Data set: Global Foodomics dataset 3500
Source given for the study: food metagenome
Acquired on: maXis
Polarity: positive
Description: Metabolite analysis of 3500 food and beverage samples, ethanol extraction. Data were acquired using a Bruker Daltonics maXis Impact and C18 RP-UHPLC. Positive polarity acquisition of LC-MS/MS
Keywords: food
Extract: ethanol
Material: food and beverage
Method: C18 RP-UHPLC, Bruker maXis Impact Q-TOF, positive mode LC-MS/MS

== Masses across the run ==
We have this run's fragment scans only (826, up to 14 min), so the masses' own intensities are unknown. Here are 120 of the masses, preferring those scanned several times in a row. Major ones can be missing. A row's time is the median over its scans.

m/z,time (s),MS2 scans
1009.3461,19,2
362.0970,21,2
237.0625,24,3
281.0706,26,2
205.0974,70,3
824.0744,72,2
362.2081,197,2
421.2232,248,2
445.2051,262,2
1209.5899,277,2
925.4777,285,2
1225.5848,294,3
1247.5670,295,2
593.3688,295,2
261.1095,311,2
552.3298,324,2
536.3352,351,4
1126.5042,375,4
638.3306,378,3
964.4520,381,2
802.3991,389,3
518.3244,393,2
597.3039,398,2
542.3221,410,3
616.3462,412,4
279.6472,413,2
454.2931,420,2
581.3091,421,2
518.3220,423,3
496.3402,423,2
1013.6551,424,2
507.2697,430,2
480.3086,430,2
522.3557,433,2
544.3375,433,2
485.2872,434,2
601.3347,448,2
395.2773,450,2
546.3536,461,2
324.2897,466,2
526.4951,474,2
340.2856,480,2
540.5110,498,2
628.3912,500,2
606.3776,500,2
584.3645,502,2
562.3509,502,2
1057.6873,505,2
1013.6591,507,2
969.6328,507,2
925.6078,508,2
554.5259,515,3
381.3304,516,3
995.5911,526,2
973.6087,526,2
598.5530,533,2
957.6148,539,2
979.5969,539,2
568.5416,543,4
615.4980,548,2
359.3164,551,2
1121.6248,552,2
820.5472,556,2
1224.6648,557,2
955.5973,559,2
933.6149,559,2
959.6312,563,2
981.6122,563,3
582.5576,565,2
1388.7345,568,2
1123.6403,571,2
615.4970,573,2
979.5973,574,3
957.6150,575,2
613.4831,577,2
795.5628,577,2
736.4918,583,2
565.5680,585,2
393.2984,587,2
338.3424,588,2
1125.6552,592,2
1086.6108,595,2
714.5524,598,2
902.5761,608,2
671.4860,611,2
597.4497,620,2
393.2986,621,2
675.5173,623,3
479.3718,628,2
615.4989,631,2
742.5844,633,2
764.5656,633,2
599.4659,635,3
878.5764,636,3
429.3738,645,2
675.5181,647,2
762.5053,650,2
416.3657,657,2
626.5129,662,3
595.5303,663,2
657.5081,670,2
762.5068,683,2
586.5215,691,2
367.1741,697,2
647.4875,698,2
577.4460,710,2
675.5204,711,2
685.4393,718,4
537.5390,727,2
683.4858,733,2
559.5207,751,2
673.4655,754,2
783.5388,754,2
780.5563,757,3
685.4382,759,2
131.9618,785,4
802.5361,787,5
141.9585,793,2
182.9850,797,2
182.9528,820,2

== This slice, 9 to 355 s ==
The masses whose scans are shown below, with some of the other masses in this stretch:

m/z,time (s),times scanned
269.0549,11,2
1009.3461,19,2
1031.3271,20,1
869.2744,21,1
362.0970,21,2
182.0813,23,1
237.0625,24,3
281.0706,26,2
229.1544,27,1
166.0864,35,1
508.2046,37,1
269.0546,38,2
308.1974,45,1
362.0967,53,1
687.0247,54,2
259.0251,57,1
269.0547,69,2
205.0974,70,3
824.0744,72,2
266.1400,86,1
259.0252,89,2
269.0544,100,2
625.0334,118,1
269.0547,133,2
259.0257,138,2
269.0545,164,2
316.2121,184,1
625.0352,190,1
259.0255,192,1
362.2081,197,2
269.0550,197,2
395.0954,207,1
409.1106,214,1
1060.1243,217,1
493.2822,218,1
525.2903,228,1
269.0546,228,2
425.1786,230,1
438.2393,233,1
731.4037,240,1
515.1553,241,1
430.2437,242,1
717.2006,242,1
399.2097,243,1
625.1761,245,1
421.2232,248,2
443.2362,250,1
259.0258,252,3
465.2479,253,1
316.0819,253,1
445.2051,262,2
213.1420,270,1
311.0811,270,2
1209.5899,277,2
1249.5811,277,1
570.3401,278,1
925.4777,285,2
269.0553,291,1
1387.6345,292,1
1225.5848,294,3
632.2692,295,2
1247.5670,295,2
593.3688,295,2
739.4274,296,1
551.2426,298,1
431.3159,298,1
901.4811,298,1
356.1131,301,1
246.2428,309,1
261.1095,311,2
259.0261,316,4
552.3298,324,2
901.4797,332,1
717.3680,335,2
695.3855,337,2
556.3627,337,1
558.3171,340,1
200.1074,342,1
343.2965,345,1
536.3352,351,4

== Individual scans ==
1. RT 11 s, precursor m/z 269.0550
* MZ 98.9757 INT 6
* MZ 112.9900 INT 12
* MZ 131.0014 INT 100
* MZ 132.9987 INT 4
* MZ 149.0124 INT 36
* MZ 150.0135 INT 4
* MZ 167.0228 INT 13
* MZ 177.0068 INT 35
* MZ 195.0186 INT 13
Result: Likely metal adduct ion. Confidence 0.70.

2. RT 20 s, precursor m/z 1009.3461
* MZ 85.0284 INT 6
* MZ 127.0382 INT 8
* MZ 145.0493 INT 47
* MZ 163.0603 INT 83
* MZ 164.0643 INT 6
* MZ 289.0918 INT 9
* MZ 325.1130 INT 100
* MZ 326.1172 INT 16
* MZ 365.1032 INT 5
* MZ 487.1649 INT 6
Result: By mass alone: 163.0603 C6H11O5+, 85.0284 C4H5O2+.

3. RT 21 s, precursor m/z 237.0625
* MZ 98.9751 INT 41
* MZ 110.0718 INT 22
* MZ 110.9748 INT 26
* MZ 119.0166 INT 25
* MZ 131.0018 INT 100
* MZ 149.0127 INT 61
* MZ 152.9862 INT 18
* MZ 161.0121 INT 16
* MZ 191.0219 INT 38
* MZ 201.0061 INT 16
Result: By mass alone: 110.0718 C5H8N3+.

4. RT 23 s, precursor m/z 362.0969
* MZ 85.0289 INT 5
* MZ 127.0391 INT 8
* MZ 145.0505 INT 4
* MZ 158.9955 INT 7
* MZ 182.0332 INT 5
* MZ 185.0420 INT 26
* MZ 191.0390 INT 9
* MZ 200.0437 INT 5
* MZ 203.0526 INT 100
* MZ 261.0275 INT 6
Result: By mass alone: 127.0391 C6H7O3+, 85.0289 C4H5O2+.

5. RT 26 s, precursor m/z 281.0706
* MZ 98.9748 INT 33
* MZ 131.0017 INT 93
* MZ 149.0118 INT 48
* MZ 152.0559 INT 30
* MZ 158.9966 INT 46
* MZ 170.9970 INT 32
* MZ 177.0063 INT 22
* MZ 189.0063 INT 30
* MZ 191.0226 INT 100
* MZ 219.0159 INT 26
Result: Likely metal adduct ion. Confidence 0.51.

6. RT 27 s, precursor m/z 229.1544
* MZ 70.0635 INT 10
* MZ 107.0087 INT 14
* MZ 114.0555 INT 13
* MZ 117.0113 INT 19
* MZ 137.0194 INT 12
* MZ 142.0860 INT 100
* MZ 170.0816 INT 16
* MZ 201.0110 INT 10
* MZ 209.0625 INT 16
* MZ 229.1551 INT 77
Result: [M]+ of C11H21N2O3; best candidate, uncertain: Tmap, CC(C(=O)N1CCCC1C(=O)[O-])[N+](C)(C)C. This scan alone may not settle the call. Confidence 0.63.
Annotated peaks:
- 114.0555 = C5H8NO2+
- 142.0860 = C7H12NO2+ loss of C4H9NO
- 170.0816 = C8H12NO3+ loss of C3H9N
- 229.1551 = precursor
Possible structures for C11H20N2O3 [M]+ (probability):
- 0.63 Tmap, CC(C(=O)N1CCCC1C(=O)[O-])[N+](C)(C)C
- 0.37 not listed

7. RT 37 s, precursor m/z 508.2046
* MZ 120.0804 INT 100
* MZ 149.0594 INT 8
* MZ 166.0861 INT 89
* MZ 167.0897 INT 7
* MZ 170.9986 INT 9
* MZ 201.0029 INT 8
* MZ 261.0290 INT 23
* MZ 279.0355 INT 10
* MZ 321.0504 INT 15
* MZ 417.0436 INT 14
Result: By mass alone: 120.0804 C8H10N+.

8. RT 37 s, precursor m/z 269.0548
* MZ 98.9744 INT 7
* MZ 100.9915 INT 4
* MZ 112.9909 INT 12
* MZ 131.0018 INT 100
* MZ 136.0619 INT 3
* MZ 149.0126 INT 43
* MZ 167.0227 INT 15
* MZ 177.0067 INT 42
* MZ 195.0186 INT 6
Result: Likely metal adduct ion. Confidence 0.70.

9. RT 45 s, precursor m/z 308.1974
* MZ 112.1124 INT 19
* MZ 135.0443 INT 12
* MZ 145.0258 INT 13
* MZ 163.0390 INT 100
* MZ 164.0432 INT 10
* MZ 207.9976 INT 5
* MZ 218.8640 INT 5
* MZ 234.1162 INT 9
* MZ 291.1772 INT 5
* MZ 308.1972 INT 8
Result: Ion C16H26N3O3+, likely [M+H]+ of C16H25N3O3; structure open. Confidence 0.83.
Annotated peaks:
- 112.1124 = C7H14N+
- 135.0443 = C8H7O2+
- 163.0390 = C9H7O3+
- 308.1972 = precursor
Possible structures for C16H25N3O3 [M+H]+ (probability):
- 0.19 N-caffeoylspermidine, NCCCCNCCCNC(=O)C=Cc1ccc(O)c(O)c1
- 0.13 NCCCNCCCCNC(=O)C=Cc1ccc(O)c(O)c1 (in silico)
- 0.68 not listed

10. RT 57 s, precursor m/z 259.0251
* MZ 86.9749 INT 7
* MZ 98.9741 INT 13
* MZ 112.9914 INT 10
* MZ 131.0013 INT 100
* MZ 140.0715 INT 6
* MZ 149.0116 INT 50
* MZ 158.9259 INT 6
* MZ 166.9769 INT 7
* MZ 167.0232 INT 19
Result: Likely metal adduct ion. Confidence 0.82.

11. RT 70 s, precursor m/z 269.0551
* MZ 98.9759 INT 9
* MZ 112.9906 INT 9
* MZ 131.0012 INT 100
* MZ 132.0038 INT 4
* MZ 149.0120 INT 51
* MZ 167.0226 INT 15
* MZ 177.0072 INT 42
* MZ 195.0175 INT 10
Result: Likely metal adduct ion. Confidence 0.70.

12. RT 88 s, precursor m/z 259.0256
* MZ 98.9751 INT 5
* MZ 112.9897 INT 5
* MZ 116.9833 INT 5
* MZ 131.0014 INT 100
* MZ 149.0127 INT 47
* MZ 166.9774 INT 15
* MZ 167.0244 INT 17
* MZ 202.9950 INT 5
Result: Likely metal adduct ion. Confidence 0.82.

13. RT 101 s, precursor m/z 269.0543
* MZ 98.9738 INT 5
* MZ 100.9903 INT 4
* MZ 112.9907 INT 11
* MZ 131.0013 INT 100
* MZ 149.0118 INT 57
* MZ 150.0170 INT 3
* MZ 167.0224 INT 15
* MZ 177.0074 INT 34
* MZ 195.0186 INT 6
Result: Likely metal adduct ion. Confidence 0.70.

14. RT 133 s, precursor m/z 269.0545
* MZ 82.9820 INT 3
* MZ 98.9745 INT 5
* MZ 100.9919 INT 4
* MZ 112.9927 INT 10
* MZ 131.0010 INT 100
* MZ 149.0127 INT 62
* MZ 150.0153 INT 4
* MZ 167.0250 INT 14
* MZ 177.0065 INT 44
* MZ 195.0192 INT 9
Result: Likely metal adduct ion. Confidence 0.70.

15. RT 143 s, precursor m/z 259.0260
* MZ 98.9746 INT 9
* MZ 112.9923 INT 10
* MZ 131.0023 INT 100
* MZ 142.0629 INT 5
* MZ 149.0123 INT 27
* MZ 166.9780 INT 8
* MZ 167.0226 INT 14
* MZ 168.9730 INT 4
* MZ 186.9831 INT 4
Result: Likely metal adduct ion. Confidence 0.82.

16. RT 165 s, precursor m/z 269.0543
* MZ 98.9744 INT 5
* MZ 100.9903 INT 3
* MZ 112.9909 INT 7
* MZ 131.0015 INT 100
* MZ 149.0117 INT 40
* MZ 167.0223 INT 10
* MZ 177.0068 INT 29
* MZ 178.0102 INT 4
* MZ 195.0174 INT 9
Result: Likely metal adduct ion. Confidence 0.70.

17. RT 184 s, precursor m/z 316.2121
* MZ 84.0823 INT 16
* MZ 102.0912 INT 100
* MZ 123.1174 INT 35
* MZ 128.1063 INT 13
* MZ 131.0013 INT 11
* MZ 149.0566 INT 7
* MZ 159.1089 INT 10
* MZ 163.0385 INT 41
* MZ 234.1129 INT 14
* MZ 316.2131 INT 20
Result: Ion C16H30NO5+, likely [M+H]+ of C16H29NO5; structure open. This scan alone may not settle the call. Confidence 0.85.
Annotated peaks:
- 102.0912 = C5H12NO+
- 123.1174 = C9H15+
- 128.1063 = C7H14NO+
- 163.0385 = C9H7O3+
- 316.2131 = precursor
Possible structures for C16H29NO5 [M+H]+ (probability):
- 0.09 COC(=O)CCC(=O)OCCN1C(C)(C)CC(O)CC1(C)C
- 0.03 CC1(C)CC(OC(=O)CCCC(=O)O)CC(C)(C)N1CCO (in silico)
- 0.88 not listed

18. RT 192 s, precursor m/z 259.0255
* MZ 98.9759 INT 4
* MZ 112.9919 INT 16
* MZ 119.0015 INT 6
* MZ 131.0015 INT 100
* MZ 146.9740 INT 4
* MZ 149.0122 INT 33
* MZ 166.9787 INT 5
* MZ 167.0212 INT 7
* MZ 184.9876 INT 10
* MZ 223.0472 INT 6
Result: Likely metal adduct ion. Confidence 0.82.

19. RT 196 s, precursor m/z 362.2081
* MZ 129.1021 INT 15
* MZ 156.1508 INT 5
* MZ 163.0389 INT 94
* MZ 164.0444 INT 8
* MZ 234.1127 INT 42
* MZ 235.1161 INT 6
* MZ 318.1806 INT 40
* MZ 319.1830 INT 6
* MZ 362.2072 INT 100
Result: Ion C19H28N3O4+, likely [M+H]+ of C19H27N3O4; structure open. This scan alone may not settle the call. Confidence 0.88.
Annotated peaks:
- 129.1021 = C6H13N2O+
- 163.0389 = C9H7O3+
- 234.1127 = C13H16NO3+
- 318.1806 = C17H24N3O3+ loss of C2H4O
- 362.2072 = precursor
Possible structures for C19H27N3O4 [M+H]+ (probability):
- 0.44 Phe-Val-Pro, CC(C)C(NC(=O)C(N)Cc1ccccc1)C(=O)N1CCCC1C(=O)O
- 0.03 Val-Phe-Pro, CC(C)C(N)C(=O)NC(Cc1ccccc1)C(=O)N1CCCC1C(=O)O
- 0.53 not listed

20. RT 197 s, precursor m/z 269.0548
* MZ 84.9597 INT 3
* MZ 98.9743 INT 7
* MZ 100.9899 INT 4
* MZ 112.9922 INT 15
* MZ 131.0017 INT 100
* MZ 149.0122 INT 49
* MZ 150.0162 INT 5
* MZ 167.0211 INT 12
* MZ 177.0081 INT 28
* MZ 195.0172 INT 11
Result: Likely metal adduct ion. Confidence 0.70.

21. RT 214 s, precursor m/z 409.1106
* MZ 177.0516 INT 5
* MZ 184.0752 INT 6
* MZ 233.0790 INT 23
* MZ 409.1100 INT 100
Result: Best ion formula, uncertain: C17H22NaO10+. Confidence 0.90.
Annotated peaks:
- 177.0516 = C8H10NaO3+
- 233.0790 = C11H14NaO4+
- 409.1100 = precursor
Possible structures for C17H22O10 [M+Na]+ (probability):
- 0.11 O=C(CCC(O)Cc1cccc(O)c1)OC1OC(C(=O)O)C(O)C(O)C1O
- 0.89 not listed

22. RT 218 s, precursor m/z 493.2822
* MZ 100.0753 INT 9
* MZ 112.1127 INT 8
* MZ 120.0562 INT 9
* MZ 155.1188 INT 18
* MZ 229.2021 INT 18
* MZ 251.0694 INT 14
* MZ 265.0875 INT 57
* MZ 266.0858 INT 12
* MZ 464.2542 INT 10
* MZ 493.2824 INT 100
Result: Ion formula C28H37N4O4+; adduct and structure open.

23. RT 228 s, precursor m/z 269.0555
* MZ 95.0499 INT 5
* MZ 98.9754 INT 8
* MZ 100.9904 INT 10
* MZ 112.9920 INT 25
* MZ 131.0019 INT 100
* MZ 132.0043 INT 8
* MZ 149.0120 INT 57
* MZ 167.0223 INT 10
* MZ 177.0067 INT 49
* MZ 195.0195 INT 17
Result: Likely metal adduct ion. Confidence 0.70.

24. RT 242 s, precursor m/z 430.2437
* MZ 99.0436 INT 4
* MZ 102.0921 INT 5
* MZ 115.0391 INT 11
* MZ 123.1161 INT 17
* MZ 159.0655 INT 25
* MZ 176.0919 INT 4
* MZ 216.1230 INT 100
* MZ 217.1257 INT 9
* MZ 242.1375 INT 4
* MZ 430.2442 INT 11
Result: Likely COC(=O)CCC(=O)OCCN1C(C)(C)CC(OC(=O)CCC(=O)OC)CC1(C)C (C21H35NO8, [M+H]+). Confidence 0.78. Class: Carboxylic acids and derivatives.
Annotated peaks:
- 102.0921 = C5H12NO+
- 115.0391 = C5H7O3+ (*C(=O)CCC(=O)OC)
- 123.1161 = C9H15+
- 159.0655 = C7H11O4+ (*CCOC(=O)CCC(=O)OC)
- 176.0919 = C7H14NO4+
- 216.1230 = C10H18NO4+
- 430.2442 = precursor
Possible structures for C21H35NO8 [M+H]+ (probability):
- 0.78 COC(=O)CCC(=O)OCCN1C(C)(C)CC(OC(=O)CCC(=O)OC)CC1(C)C
- 0.22 not listed

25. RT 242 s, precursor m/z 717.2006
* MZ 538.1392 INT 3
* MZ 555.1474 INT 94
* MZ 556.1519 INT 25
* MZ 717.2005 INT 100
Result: Tentatively helonioside A, COc1cc(C=CC(=O)OCC2OC(CO)(OC3OC(CO)C(O)C(O)C3O)C(OC(=O)C=Cc3ccc(O)c(OC)c3)C2O)ccc1O or a related isomer (C32H38O17, [M+Na]+). Confidence 0.62.
Annotated peaks:
- 555.1474 = C26H28NaO12+
- 717.2005 = precursor

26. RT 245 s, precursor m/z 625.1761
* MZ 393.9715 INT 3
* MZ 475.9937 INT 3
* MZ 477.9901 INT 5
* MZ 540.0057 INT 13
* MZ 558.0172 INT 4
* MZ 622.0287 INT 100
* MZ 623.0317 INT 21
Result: Ion formula C28H33O16+; adduct and structure open. Much of the strong signal is not assigned to this ion.

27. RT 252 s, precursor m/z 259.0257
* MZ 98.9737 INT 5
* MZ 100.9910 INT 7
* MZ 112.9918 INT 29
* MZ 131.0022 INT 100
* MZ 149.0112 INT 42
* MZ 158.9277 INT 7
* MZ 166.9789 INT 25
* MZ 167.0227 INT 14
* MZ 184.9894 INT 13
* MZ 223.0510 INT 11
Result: Likely metal adduct ion. Confidence 0.82.

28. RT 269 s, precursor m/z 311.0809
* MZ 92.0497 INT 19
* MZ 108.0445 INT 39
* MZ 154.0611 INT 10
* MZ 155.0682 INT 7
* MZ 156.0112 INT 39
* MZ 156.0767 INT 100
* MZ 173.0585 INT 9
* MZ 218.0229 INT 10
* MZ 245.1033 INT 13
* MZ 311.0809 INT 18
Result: Likely Sulfadimethoxine, COc1cc(NS(=O)(=O)c2ccc(N)cc2)nc(OC)n1 (C12H14N4O4S, [M+H]+). Confidence 0.79. Class: Benzene and substituted derivatives.
Annotated peaks:
- 92.0497 = C6H6N+ (*c1ccc(N)cc1)
- 108.0445 = C6H6NO+
- 154.0611 = C6H8N3O2+ (*Nc1cc(OC)nc(OC)n1)
- 156.0112 = C6H6NO2S+ (*S(=O)(=O)c1ccc(N)cc1)
- 156.0767 = C6H10N3O2+ (*Nc1cc(OC)nc(OC)n1)
- 218.0229 = C6H8N3O4S+ (*S(=O)(=O)Nc1cc(OC)nc(OC)n1)
- 245.1033 = C12H13N4O2+ loss of H2O2S
- 311.0809 = precursor
Possible structures for C12H14N4O4S [M+H]+ (probability):
- 0.79 Sulfadimethoxine, COc1cc(NS(=O)(=O)c2ccc(N)cc2)nc(OC)n1
- 0.09 sulphamoprine, COc1cc(OC)nc(NS(=O)(=O)c2ccc(N)cc2)n1
- 0.05 Sulfadoxine, COc1ncnc(NS(=O)(=O)c2ccc(N)cc2)c1OC
- 0.07 not listed

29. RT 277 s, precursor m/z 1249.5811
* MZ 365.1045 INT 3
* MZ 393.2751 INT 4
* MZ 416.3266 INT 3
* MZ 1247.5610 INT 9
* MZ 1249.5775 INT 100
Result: Ion formula C57H94NaO28+; adduct and structure open. This ion alone may not settle the call.

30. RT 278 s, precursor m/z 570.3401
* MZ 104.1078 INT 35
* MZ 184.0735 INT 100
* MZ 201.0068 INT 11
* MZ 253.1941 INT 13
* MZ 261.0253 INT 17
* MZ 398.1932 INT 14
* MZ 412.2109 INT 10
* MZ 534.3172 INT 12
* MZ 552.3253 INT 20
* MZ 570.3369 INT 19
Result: Tentatively the lipid LPC 18:1;O3 (C26H52NO10P, [M+H]+). Confidence 0.90.
Annotated peaks:
- 104.1078 = C5H14NO+
- 184.0735 = C5H15NO4P+
- 398.1932 = C16H33NO8P+
- 412.2109 = C17H35NO8P+
- 570.3369 = precursor

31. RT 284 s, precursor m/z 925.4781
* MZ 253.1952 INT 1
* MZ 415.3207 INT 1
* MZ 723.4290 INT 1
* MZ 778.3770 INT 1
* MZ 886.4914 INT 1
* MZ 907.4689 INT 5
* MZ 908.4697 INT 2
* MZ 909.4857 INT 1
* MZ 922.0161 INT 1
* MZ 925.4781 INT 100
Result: Best ion formula, uncertain: C45H74NaO18+. Confidence 0.76.
Annotated peaks:
- 253.1952 = C19H25+
- 415.3207 = C27H43O3+
- 723.4290 = C37H64NaO12+
- 778.3770 = C38H59NaO15+•
- 907.4689 = C45H72NaO17+ loss of H2O
- 925.4781 = precursor

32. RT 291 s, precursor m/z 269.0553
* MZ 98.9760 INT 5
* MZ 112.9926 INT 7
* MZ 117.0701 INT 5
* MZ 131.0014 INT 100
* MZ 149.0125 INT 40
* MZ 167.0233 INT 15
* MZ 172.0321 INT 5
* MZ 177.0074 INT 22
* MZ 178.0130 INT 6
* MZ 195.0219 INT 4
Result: Likely metal adduct ion. Confidence 0.70.

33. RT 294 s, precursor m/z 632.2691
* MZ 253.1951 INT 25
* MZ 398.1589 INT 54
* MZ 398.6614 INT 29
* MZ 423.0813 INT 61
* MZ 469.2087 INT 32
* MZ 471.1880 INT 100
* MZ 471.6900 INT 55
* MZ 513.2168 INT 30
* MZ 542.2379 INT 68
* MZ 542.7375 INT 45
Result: Not annotated.

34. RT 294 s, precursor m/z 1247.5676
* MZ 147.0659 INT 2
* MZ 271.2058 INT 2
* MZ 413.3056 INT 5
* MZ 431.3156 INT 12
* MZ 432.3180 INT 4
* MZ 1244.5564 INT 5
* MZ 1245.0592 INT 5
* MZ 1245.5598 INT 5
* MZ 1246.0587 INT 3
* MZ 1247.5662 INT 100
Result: Ion C57H92NaO28+, likely [M+Na]+ of C57H92O28; structure open. Confidence 0.72.
Annotated peaks:
- 147.0659 = C6H11O4+
- 271.2058 = C19H27O+
- 413.3056 = C27H41O3+
- 431.3156 = C27H43O4+
- 1247.5662 = precursor
Possible structures for C57H92O28 [M+Na]+ (probability):
- 0.11 Avenacoside B, CC1OC(OC2C(OC3CCC4(C)C(=CCC5C4CCC4(C)C5CC5OC6(CCC(C)(COC7OC(CO)C(O)C(O)C7O)O6)C(C)C54)C3)OC(CO)C(OC3OC(CO)C(O)C(OC4OC(CO)C(O)C(O)C4O)C3O)C2O)C(O)C(O)C1O
- 0.10 CC1OC(OC2C(CO)OC(OC3CCC4(C)C(=CCC5C4CCC4(C)C5CC5OC6(CCC(C)(COC7OC(CO)C(O)C(O)C7O)O6)C(C)C54)C3)C(OC3OC(CO)C(O)C(OC4OC(CO)C(O)C(O)C4O)C3O)C2O)C(O)C(O)C1O
- 0.08 CC1OC(OCC2OC(OC3CCC4(C)C(=CCC5C4CCC4(C)C5CC5OC6(CCC(C)(COC7OC(CO)C(O)C(O)C7O)O6)C(C)C54)C3)C(OC3OC(CO)C(O)C(OC4OC(CO)C(O)C(O)C4O)C3O)C(O)C2O)C(O)C(O)C1O
- 0.03 CC1OC(OC2C(CO)OC(OC3C(OC4CCC5(C)C(=CCC6C5CCC5(C)C6CC6OC7(CCC(C)(COC8OC(CO)C(O)C(O)C8O)O7)C(C)C65)C4)OC(CO)C(O)C3O)C(O)C2OC2OC(CO)C(O)C(O)C2O)C(O)C(O)C1O
- 0.68 not listed

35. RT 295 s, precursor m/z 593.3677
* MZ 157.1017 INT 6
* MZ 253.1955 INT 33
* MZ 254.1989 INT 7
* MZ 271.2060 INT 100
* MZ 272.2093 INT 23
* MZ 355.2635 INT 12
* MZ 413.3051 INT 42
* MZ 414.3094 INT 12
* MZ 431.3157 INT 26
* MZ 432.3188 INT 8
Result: Tentatively CC1C2C(CC3C4CC=C5CC(O)CCC5(C)C4CCC32C)OC12CCC(C)(COC1OC(CO)C(O)C(O)C1O)O2 or a related isomer (C33H52O9, [M+H]+). Confidence 0.50.
Annotated peaks:
- 157.1017 = C12H13+
- 253.1955 = C19H25+
- 271.2060 = C19H27O+
- 355.2635 = C24H35O2+
- 413.3051 = C27H41O3+
- 431.3157 = C27H43O4+

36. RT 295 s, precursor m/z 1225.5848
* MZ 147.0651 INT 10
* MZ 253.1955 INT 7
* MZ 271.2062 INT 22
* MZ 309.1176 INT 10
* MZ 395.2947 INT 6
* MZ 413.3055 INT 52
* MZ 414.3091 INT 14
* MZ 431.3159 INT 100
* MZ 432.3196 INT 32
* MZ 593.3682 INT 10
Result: Elutes with scan 34, and the two masses fit one molecule, C57H92O28, as [M+Na]+ there and [M+H]+ here. Level 2: C57H92O28 | [M+H]+ | CC1OC(OC2C(CO)OC(OC3CCC4(C)C(=CCC5C4CCC4(C)C5CC5OC6(CCC(C)(COC7OC(CO)C(O)C(O)C7O)O6)C(C)C54)C3)C(OC3OC(CO)C(O)C(OC4OC(CO)C(O)C(O)C4O)C3O)C2O)C(O)C(O)C1O Isomers are not excluded.
Annotated peaks:
- 147.0651 = C6H11O4+
- 253.1955 = C19H25+
- 271.2062 = C19H27O+
- 309.1176 = C12H21O9+
- 395.2947 = C27H39O2+
- 413.3055 = C27H41O3+
- 431.3159 = C27H43O4+

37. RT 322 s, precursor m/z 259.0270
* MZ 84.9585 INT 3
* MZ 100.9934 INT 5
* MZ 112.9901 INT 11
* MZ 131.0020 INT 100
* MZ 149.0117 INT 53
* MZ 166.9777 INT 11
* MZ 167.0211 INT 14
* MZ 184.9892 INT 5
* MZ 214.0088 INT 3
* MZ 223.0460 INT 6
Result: Likely metal adduct ion. Confidence 0.82.

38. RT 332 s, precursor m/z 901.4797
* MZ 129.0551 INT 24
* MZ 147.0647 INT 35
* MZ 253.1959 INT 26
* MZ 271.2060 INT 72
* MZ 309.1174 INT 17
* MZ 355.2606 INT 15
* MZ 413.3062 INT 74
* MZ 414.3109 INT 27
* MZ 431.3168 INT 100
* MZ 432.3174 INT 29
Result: Tentatively CC1OC(OC2C(OC3CCC4(C)C(=CCC5C4CCC4(C)C5CC5OC6(CCC(CO)CO6)C(C)C54)C3)OC(CO)C(O)C2OC2OC(CO)C(O)C(O)C2O)C(O)C(O)C1O or a related isomer (C45H72O18, [M+H]+). Confidence 0.52.
Annotated peaks:
- 129.0551 = C6H9O3+
- 147.0647 = C6H11O4+
- 253.1959 = C19H25+
- 271.2060 = C19H27O+
- 309.1174 = C12H21O9+
- 413.3062 = C27H41O3+
- 431.3168 = C27H43O4+

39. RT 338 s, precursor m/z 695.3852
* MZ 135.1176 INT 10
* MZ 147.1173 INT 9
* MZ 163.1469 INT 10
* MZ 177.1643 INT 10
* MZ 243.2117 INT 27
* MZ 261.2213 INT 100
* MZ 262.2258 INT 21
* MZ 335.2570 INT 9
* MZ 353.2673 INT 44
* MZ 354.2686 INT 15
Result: Best ion formula, uncertain: C33H59O15+. Confidence 0.55.
Annotated peaks:
- 135.1176 = C10H15+
- 147.1173 = C11H15+
- 177.1643 = C13H21+
- 243.2117 = C18H27+
- 261.2213 = C18H29O+

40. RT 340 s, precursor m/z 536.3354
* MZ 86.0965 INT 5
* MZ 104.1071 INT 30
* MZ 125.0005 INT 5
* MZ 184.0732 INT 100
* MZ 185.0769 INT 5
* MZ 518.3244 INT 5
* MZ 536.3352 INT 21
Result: Tentatively the lipid LPC 18:2;O (C26H50NO8P, [M+H]+). Confidence 0.95.
Annotated peaks:
- 86.0965 = C5H12N+
- 104.1071 = C5H14NO+
- 125.0005 = C2H6O4P+
- 184.0732 = C5H15NO4P+
- 518.3244 = C26H49NO7P+ loss of H2O
- 536.3352 = precursor

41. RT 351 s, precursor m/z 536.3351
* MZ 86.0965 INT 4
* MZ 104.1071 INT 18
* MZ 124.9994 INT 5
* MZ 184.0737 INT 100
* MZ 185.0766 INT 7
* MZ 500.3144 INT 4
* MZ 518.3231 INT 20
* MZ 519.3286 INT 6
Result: Ion C26H51NO8P+, likely [M+H]+ of C26H50NO8P; structure open. Confidence 0.80. Class: Glycerophospholipids.
Annotated peaks:
- 104.1071 = C5H14NO+
- 124.9994 = C2H6O4P+
- 184.0737 = C5H15NO4P+
- 500.3144 = C26H47NO6P+ loss of 2 H2O
- 518.3231 = C26H49NO7P+ loss of H2O

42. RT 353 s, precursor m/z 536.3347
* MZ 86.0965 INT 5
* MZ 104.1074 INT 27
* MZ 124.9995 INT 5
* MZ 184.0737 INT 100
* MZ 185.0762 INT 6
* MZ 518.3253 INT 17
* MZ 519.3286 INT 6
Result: Ion C26H51NO8P+, likely [M+H]+ of C26H50NO8P; structure open. Confidence 0.80. Class: Glycerophospholipids.
Annotated peaks:
- 86.0965 = C5H12N+
- 104.1074 = C5H14NO+
- 124.9995 = C2H6O4P+
- 184.0737 = C5H15NO4P+
- 518.3253 = C26H49NO7P+ loss of H2O

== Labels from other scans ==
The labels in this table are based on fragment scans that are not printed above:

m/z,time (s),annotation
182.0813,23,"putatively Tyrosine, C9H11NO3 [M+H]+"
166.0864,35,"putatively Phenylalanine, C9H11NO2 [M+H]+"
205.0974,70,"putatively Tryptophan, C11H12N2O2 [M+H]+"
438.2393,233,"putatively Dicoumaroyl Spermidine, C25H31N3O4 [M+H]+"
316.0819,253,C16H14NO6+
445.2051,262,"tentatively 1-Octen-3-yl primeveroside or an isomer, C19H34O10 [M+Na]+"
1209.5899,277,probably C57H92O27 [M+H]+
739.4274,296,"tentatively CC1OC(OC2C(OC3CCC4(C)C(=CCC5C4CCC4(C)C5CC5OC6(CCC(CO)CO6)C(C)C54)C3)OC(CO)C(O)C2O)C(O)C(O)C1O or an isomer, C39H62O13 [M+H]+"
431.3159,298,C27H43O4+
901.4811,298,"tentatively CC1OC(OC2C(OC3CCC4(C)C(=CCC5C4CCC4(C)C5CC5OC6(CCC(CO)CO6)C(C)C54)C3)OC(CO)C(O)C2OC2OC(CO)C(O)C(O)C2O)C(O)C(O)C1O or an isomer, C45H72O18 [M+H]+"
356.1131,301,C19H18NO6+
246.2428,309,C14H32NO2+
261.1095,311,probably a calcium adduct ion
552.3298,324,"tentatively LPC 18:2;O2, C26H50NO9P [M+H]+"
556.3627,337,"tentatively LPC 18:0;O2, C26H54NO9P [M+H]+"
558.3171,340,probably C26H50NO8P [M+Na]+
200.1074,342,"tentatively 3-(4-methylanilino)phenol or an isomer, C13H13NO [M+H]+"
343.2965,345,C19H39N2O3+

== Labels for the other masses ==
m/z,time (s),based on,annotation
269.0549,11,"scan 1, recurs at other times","probably a metal adduct ion (perhaps background, or a peak's tail)"
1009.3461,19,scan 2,unknown
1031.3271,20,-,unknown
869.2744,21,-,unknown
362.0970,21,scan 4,unknown
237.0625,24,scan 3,unknown
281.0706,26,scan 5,probably a metal adduct ion
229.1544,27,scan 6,"tentatively Tmap, C11H21N2O3 [M]+"
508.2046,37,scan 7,unknown
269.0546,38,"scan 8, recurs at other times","probably a metal adduct ion (perhaps background, or a peak's tail)"
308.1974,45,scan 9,probably C16H25N3O3 [M+H]+
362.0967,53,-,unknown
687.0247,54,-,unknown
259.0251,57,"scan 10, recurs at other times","probably a metal adduct ion (perhaps background, or a peak's tail)"
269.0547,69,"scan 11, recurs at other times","probably a metal adduct ion (perhaps background, or a peak's tail)"
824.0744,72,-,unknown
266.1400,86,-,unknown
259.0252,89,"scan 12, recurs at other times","probably a metal adduct ion (perhaps background, or a peak's tail)"
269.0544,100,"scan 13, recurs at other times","probably a metal adduct ion (perhaps background, or a peak's tail)"
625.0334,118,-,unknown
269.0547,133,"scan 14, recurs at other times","probably a metal adduct ion (perhaps background, or a peak's tail)"
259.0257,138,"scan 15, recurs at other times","probably a metal adduct ion (perhaps background, or a peak's tail)"
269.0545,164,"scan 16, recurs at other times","probably a metal adduct ion (perhaps background, or a peak's tail)"
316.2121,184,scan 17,probably C16H29NO5 [M+H]+
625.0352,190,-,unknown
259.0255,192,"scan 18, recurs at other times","probably a metal adduct ion (perhaps background, or a peak's tail)"
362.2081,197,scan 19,probably C19H27N3O4 [M+H]+
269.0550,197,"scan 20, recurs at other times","probably a metal adduct ion (perhaps background, or a peak's tail)"
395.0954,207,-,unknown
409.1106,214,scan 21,tentatively C17H22NaO10+
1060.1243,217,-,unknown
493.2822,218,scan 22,probably C28H37N4O4+
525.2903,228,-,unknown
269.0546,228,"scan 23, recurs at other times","probably a metal adduct ion (perhaps background, or a peak's tail)"
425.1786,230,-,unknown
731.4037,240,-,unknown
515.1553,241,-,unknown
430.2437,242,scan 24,"likely COC(=O)CCC(=O)OCCN1C(C)(C)CC(OC(=O)CCC(=O)OC)CC1(C)C, C21H35NO8 [M+H]+, usually a lab contaminant"
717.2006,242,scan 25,"tentatively helonioside A or an isomer, C32H38O17 [M+Na]+"
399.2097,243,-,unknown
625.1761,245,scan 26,probably C28H33O16+ (the spectrum may be mixed)
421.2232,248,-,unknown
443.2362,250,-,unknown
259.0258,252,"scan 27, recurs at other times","probably a metal adduct ion (perhaps background, or a peak's tail)"
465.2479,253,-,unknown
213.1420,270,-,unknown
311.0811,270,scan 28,"likely Sulfadimethoxine, C12H14N4O4S [M+H]+, often an added standard"
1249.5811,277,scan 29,probably C57H94NaO28+
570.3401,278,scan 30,"tentatively LPC 18:1;O3, C26H52NO10P [M+H]+"
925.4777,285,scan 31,tentatively C45H74NaO18+
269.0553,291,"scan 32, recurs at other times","probably a metal adduct ion (perhaps background, or a peak's tail)"
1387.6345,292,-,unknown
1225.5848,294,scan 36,"putatively CC1OC(OC2C(CO)OC(OC3CCC4(C)C(=CCC5C4CCC4(C)C5CC5OC6(CCC(C)(COC7OC(CO)C(O)C(O)C7O)O6)C(C)C54)C3)C(OC3OC(CO)C(O)C(OC4OC(CO)C(O)C(O)C4O)C3O)C2O)C(O)C(O)C1O or an isomer, C57H92O28 [M+H]+"
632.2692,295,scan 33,unknown
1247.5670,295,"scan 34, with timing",probably [M+Na]+ of the molecule that gives 1225.5848 (C57H92O28)
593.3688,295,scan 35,"tentatively CC1C2C(CC3C4CC=C5CC(O)CCC5(C)C4CCC32C)OC12CCC(C)(COC1OC(CO)C(O)C(O)C1O)O2 or an isomer, C33H52O9 [M+H]+"
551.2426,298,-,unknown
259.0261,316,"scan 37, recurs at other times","probably a metal adduct ion (perhaps background, or a peak's tail)"
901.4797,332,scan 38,"tentatively CC1OC(OC2C(OC3CCC4(C)C(=CCC5C4CCC4(C)C5CC5OC6(CCC(CO)CO6)C(C)C54)C3)OC(CO)C(O)C2OC2OC(CO)C(O)C(O)C2O)C(O)C(O)C1O or an isomer, C45H72O18 [M+H]+"
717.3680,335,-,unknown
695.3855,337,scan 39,tentatively C33H59O15+
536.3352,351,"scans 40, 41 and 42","tentatively LPC 18:2;O, C26H50NO8P [M+H]+"

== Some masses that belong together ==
- At 294 s, 2 masses probably come from one molecule, putatively CC1OC(OC2C(CO)OC(OC3CCC4(C)C(=CCC5C4CCC4(C)C5CC5OC6(CCC(C)(COC7OC(CO)C(O)C(O)C7O)O6)C(C)C54)C3)C(OC3OC(CO)C(O)C(OC4OC(CO)C(O)C(O)C4O)C3O)C2O)C(O)C(O)C1O or an isomer (C57H92O28): 1225.5848 [M+H]+ and 1247.5670 [M+Na]+.